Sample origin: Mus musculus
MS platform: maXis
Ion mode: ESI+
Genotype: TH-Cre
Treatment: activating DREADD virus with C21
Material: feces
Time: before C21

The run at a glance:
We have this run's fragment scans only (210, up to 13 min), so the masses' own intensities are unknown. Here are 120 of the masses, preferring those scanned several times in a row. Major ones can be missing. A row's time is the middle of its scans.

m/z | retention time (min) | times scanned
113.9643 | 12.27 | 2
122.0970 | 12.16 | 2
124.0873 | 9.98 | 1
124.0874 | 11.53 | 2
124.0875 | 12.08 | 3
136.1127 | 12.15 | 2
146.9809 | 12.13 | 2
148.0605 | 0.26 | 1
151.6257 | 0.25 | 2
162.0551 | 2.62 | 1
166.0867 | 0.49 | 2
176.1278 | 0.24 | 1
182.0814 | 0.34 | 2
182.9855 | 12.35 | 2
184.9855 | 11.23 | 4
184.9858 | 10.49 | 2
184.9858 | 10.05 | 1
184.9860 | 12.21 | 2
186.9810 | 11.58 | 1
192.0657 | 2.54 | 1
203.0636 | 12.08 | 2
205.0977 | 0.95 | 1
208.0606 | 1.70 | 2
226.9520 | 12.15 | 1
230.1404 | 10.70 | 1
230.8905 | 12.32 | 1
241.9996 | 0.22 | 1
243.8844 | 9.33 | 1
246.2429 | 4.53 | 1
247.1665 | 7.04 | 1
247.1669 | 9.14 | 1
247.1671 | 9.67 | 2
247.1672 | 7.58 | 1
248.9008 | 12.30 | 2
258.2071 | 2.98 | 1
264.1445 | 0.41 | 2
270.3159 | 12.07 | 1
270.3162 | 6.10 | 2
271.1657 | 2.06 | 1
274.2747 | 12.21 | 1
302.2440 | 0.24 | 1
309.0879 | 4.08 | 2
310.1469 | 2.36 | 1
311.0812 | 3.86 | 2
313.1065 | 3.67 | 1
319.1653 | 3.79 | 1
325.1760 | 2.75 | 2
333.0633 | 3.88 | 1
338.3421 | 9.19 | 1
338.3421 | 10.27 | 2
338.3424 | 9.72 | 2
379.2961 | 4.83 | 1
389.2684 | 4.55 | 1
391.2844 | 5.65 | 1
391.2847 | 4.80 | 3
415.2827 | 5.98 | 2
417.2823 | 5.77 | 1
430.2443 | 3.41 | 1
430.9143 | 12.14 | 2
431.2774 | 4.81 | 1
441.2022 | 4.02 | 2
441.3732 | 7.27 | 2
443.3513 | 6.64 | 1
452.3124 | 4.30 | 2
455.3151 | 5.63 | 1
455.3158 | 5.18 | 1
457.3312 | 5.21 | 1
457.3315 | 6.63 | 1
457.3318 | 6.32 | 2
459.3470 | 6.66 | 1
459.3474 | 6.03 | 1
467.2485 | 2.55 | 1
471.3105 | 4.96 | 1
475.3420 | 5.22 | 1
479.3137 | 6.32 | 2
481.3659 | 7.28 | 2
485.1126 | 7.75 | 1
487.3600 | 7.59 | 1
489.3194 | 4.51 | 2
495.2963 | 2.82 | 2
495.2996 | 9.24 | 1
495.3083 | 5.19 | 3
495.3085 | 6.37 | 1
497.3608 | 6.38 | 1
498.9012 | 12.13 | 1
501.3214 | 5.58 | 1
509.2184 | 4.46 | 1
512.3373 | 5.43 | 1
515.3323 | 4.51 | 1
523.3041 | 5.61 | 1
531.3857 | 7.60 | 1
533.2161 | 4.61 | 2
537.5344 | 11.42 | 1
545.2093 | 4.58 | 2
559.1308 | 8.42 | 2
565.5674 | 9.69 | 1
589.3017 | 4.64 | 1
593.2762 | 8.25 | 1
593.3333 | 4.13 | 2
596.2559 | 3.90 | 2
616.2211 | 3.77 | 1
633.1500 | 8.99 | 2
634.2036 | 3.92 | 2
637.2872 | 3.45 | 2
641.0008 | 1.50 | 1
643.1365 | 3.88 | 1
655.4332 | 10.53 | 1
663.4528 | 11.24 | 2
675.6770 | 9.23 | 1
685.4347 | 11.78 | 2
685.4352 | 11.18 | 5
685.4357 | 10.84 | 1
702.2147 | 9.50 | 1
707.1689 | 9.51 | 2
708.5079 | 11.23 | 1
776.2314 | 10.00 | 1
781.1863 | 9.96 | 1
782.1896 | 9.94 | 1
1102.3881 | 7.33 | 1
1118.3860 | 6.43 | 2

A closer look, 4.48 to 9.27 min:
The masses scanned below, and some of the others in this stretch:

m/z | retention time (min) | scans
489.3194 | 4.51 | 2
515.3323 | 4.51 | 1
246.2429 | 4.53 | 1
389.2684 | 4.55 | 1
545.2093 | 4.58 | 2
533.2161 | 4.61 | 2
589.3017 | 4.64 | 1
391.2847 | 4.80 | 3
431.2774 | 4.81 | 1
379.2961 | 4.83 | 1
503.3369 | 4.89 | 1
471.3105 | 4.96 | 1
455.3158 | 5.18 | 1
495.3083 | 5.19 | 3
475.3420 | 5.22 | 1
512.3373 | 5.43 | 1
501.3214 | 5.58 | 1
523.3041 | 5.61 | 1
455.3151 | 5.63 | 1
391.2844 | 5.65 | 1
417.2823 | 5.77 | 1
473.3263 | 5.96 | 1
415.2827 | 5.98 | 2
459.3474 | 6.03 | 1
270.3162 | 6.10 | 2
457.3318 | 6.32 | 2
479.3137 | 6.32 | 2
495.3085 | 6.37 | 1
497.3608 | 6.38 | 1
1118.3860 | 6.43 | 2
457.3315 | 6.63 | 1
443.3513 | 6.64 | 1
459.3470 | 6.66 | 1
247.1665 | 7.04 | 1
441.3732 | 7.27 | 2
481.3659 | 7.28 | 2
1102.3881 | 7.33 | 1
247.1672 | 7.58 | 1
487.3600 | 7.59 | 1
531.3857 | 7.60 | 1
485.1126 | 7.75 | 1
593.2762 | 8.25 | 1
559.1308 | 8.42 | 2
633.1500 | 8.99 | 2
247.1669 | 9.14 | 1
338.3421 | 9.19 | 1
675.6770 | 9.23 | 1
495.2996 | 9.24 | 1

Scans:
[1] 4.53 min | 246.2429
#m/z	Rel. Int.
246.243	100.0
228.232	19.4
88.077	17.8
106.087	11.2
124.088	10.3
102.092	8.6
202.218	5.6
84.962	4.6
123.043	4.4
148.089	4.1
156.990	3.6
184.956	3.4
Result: Ion formula probably C14H32NO2+. A better scan would help confirm this.

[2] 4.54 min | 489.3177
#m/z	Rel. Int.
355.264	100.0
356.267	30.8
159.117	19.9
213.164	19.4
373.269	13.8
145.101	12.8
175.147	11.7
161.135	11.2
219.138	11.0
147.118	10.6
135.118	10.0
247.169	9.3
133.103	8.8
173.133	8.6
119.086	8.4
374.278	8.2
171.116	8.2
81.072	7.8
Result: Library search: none. No formula scored well. Low-mass fragments fit 173.133 C13H17+, 159.117 C12H15+, 119.086 C9H11+.

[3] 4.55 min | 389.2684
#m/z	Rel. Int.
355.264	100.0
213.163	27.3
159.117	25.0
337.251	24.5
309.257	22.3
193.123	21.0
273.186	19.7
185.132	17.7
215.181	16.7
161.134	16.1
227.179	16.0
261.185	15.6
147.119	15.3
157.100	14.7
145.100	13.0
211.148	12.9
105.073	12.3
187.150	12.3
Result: Ion formula C24H37O4+; adduct and structure open. A better scan would help confirm this.

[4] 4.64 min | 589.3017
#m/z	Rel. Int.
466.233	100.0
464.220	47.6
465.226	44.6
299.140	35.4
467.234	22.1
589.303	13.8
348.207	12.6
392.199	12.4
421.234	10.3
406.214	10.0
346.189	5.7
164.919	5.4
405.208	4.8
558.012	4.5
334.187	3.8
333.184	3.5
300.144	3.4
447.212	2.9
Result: C33H41N4O6+; most likely C33H40N4O6 as [M+H]+. No structure assigned.
Peak assignments:
589.303 C33H41N4O6+ (precursor)
465.226 C26H31N3O5+•
464.220 C26H30N3O5+
421.234 C22H33N2O6+
406.214 C24H28N3O3+
405.208 C26H29O4+
392.199 C23H26N3O3+
348.207 C19H28N2O4+•
299.140 C17H19N2O3+
Chance of each structure for C33H40N4O6 [M+H]+:
13% CC=C1C(=CC2=NC(=Cc3[nH]c(CC4NC(=O)C(CC)=C4C)c(C)c3CCC(=O)O)C(CCC(=O)O)=C2C)NC(=O)C1C (in silico)
87% not listed

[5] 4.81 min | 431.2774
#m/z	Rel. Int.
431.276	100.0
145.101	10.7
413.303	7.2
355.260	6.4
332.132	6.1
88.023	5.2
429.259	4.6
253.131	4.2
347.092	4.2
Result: Ion formula probably C24H40NaO5+.

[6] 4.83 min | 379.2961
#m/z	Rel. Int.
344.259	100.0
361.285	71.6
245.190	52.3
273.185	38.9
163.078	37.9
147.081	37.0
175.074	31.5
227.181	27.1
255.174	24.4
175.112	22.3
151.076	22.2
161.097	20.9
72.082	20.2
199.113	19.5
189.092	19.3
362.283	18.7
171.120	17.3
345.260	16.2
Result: Ion formula probably C22H39N2O3+.
Peak assignments:
361.285 C22H37N2O2+
344.259 C22H34NO2+
245.190 C17H25O+
199.113 C14H15O+
189.092 C12H13O2+
175.112 C12H15O+
161.097 C11H13O+
151.076 C9H11O2+
147.081 C10H11O+
72.082 C4H10N+

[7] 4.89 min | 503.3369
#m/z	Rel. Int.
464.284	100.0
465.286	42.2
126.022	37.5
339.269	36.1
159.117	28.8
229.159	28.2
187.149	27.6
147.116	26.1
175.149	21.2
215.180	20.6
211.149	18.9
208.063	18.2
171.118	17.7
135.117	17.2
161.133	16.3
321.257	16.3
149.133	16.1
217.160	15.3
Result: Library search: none. No formula scored well. Low-mass fragments fit 161.133 C12H17+, 159.117 C12H15+, 149.133 C11H17+, 135.117 C10H15+.

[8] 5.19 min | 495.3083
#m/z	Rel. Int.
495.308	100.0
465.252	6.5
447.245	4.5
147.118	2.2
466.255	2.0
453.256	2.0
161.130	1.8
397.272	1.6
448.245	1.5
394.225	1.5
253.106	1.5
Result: Ion formula probably C29H44NaO5+. A better scan would help confirm this.

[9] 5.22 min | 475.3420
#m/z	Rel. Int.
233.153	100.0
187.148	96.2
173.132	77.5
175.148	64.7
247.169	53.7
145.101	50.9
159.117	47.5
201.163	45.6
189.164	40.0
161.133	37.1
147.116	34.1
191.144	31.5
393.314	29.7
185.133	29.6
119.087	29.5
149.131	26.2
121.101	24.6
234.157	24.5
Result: C29H47O5+; most likely C29H46O5 as [M+H]+. No structure assigned.
Peak assignments:
247.169 C16H23O2+
201.163 C15H21+
191.144 C13H19O+
189.164 C14H21+
187.148 C14H19+
185.133 C14H17+
175.148 C13H19+
173.132 C13H17+
161.133 C12H17+
159.117 C12H15+
145.101 C11H13+
121.101 C9H13+

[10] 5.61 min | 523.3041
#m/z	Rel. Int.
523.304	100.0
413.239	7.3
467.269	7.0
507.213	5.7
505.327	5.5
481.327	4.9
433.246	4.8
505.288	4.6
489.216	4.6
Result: Ion formula C30H44NaO6+; adduct and structure open. This ion alone may not settle the call.

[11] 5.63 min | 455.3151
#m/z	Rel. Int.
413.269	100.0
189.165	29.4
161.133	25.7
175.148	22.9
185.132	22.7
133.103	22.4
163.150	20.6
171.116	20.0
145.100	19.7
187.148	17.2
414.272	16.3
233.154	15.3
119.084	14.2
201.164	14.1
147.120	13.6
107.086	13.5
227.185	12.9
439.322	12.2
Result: Ion formula probably C29H43O4+. This ion alone may not settle the call.

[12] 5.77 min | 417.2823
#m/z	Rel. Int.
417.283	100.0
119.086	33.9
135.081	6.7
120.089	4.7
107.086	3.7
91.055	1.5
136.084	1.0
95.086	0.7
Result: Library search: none. No formula scored well. Low-mass fragments fit 135.081 C9H11O+, 119.086 C9H11+, 107.086 C8H11+.

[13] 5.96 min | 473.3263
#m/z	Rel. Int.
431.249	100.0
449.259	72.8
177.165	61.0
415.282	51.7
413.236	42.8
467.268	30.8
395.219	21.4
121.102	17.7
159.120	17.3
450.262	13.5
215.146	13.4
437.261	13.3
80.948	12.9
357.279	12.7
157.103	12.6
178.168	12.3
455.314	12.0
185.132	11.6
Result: Ion formula C29H45O5+; adduct and structure open. A better scan would help confirm this. Much of the strong signal is not assigned to this ion.

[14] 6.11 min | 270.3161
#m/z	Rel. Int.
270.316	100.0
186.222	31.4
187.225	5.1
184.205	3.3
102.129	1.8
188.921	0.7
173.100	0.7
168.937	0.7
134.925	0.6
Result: Ion formula C18H40N+; adduct and structure open. A better scan would help confirm this.
Peak assignments:
270.316 C18H40N+ (precursor)
186.222 C12H28N+
102.129 C6H16N+

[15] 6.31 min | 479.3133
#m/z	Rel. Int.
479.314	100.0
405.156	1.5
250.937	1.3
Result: Ion formula C29H44NaO4+; adduct and structure open. This ion alone may not settle the call.

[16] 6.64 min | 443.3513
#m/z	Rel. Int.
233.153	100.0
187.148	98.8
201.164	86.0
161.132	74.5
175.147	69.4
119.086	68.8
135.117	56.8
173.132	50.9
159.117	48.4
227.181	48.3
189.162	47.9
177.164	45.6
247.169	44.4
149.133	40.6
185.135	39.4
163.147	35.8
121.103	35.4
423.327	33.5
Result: C29H47O3+; most likely C29H46O3 as [M+H]+. No structure assigned.
Peak assignments:
247.169 C16H23O2+
233.153 C15H21O2+
227.181 C17H23+
201.164 C15H21+
177.164 C13H21+
161.132 C12H17+
159.117 C12H15+
149.133 C11H17+
135.117 C10H15+
119.086 C9H11+

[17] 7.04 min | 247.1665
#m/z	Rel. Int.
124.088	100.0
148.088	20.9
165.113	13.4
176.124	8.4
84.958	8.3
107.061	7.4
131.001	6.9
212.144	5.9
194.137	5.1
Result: Ion formula probably C12H19N6+.
Peak assignments:
165.113 C8H13N4+
148.088 C8H10N3+
124.088 C6H10N3+
107.061 C6H7N2+

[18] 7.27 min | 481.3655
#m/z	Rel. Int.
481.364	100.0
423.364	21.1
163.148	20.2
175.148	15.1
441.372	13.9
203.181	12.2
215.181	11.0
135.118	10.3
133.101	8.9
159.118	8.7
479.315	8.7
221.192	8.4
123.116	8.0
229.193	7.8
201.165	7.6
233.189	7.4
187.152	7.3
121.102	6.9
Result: C30H50NaO3+; most likely C30H50O3 as [M+Na]+. No structure assigned.
Peak assignments:
481.364 C30H50NaO3+ (precursor)
423.364 C30H47O+
203.181 C15H23+
201.165 C15H21+
175.148 C13H19+
163.148 C12H19+
159.118 C12H15+
135.118 C10H15+
133.101 C10H13+
123.116 C9H15+
121.102 C9H13+

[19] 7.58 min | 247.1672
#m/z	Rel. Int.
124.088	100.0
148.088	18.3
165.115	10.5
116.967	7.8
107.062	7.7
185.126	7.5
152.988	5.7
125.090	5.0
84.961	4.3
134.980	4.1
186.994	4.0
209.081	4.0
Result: Ion formula probably C12H19N6+. A better scan would help confirm this.
Peak assignments:
165.115 C8H13N4+
124.088 C6H10N3+

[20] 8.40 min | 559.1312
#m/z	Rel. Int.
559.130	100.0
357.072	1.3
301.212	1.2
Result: Likely siloxane background ion. A better scan would help confirm this.

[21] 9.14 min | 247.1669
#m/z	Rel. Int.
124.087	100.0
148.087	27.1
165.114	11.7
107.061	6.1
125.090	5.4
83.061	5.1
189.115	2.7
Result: Ion formula probably C12H19N6+.
Peak assignments:
165.114 C8H13N4+
148.087 C8H10N3+
124.087 C6H10N3+
107.061 C6H7N2+
83.061 C4H7N2+

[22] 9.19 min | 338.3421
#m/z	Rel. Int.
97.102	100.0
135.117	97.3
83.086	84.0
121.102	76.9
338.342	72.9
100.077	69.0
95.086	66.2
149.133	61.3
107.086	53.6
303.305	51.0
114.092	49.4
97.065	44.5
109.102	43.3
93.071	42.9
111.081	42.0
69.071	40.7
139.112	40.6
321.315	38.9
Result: C22H44NO+; most likely C22H43NO as [M+H]+. No structure assigned. Class: Fatty Acyls.
Peak assignments:
338.342 C22H44NO+ (precursor)
321.315 C22H41O+
303.305 C22H39+
149.133 C11H17+
139.112 C9H15O+
135.117 C10H15+
121.102 C9H13+
114.092 C6H12NO+
111.081 C7H11O+
109.102 C8H13+
107.086 C8H11+
100.077 C5H10NO+
97.102 C7H13+
97.065 C6H9O+
95.086 C7H11+
93.071 C7H9+
83.086 C6H11+
69.071 C5H9+

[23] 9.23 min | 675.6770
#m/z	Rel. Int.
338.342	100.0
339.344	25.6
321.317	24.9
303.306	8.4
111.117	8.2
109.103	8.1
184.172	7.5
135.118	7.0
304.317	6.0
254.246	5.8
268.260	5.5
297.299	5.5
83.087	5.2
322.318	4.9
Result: Appears at about the same time as scan 22, and together they fit one molecule, C22H43NO, as [M+H]+ there and [2M+H]+ here. The ion is then C44H87N2O2+.
Peak assignments:
338.342 C22H44NO+
321.317 C22H41O+
303.306 C22H39+
135.118 C10H15+
111.117 C8H15+
83.087 C6H11+

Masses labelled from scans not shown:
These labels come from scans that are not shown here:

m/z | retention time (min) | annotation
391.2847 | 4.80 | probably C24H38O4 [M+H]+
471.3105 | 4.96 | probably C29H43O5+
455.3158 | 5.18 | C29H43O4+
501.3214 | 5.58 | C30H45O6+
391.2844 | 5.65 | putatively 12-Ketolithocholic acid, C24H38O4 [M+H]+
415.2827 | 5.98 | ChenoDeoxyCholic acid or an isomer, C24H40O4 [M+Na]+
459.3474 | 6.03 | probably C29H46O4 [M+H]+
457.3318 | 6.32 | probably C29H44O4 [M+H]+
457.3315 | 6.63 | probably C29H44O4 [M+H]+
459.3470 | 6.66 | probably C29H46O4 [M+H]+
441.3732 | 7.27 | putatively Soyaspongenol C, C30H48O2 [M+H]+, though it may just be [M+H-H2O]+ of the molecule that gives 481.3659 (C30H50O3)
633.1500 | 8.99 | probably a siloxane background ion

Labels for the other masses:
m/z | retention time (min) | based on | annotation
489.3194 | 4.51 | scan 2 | not assigned
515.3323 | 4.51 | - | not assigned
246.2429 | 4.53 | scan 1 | tentatively C14H32NO2+
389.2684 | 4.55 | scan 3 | probably C24H37O4+
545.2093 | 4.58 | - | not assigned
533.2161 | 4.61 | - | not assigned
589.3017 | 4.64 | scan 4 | probably C33H40N4O6 [M+H]+
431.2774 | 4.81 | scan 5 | tentatively C24H40NaO5+
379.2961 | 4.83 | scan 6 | tentatively C22H39N2O3+
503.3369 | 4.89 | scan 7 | not assigned
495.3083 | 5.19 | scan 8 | tentatively C29H44NaO5+
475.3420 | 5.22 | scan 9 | probably C29H46O5 [M+H]+
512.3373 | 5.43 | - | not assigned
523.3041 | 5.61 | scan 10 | probably C30H44NaO6+
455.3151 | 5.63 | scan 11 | tentatively C29H43O4+
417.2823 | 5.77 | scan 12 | not assigned
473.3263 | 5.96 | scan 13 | probably C29H45O5+ (the spectrum may be mixed)
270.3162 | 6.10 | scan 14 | probably C18H40N+
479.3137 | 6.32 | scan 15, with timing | probably [M+Na]+ of the molecule that gives 457.3318 (C29H44O4)
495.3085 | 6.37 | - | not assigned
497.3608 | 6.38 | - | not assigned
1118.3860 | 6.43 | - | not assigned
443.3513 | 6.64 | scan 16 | probably C29H46O3 [M+H]+
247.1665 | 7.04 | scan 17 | tentatively C12H19N6+
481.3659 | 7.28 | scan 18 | probably C30H50O3 [M+Na]+
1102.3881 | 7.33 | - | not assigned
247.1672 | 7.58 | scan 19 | tentatively C12H19N6+
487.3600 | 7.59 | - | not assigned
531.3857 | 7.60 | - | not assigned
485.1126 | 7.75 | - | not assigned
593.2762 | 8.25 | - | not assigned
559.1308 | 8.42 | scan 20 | probably a siloxane background ion
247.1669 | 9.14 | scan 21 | tentatively C12H19N6+
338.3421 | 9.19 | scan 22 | probably C22H43NO [M+H]+
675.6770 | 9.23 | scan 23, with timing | probably [2M+H]+ of the molecule that gives 338.3421 (C22H43NO)
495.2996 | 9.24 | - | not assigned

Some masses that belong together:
- At 6.32 min, 2 masses probably come from one molecule, C29H44O4: 457.3318 [M+H]+ and 479.3137 [M+Na]+.
- At 9.19 min, 2 masses probably come from one molecule, C22H43NO: 338.3421 [M+H]+ and 675.6770 [2M+H]+.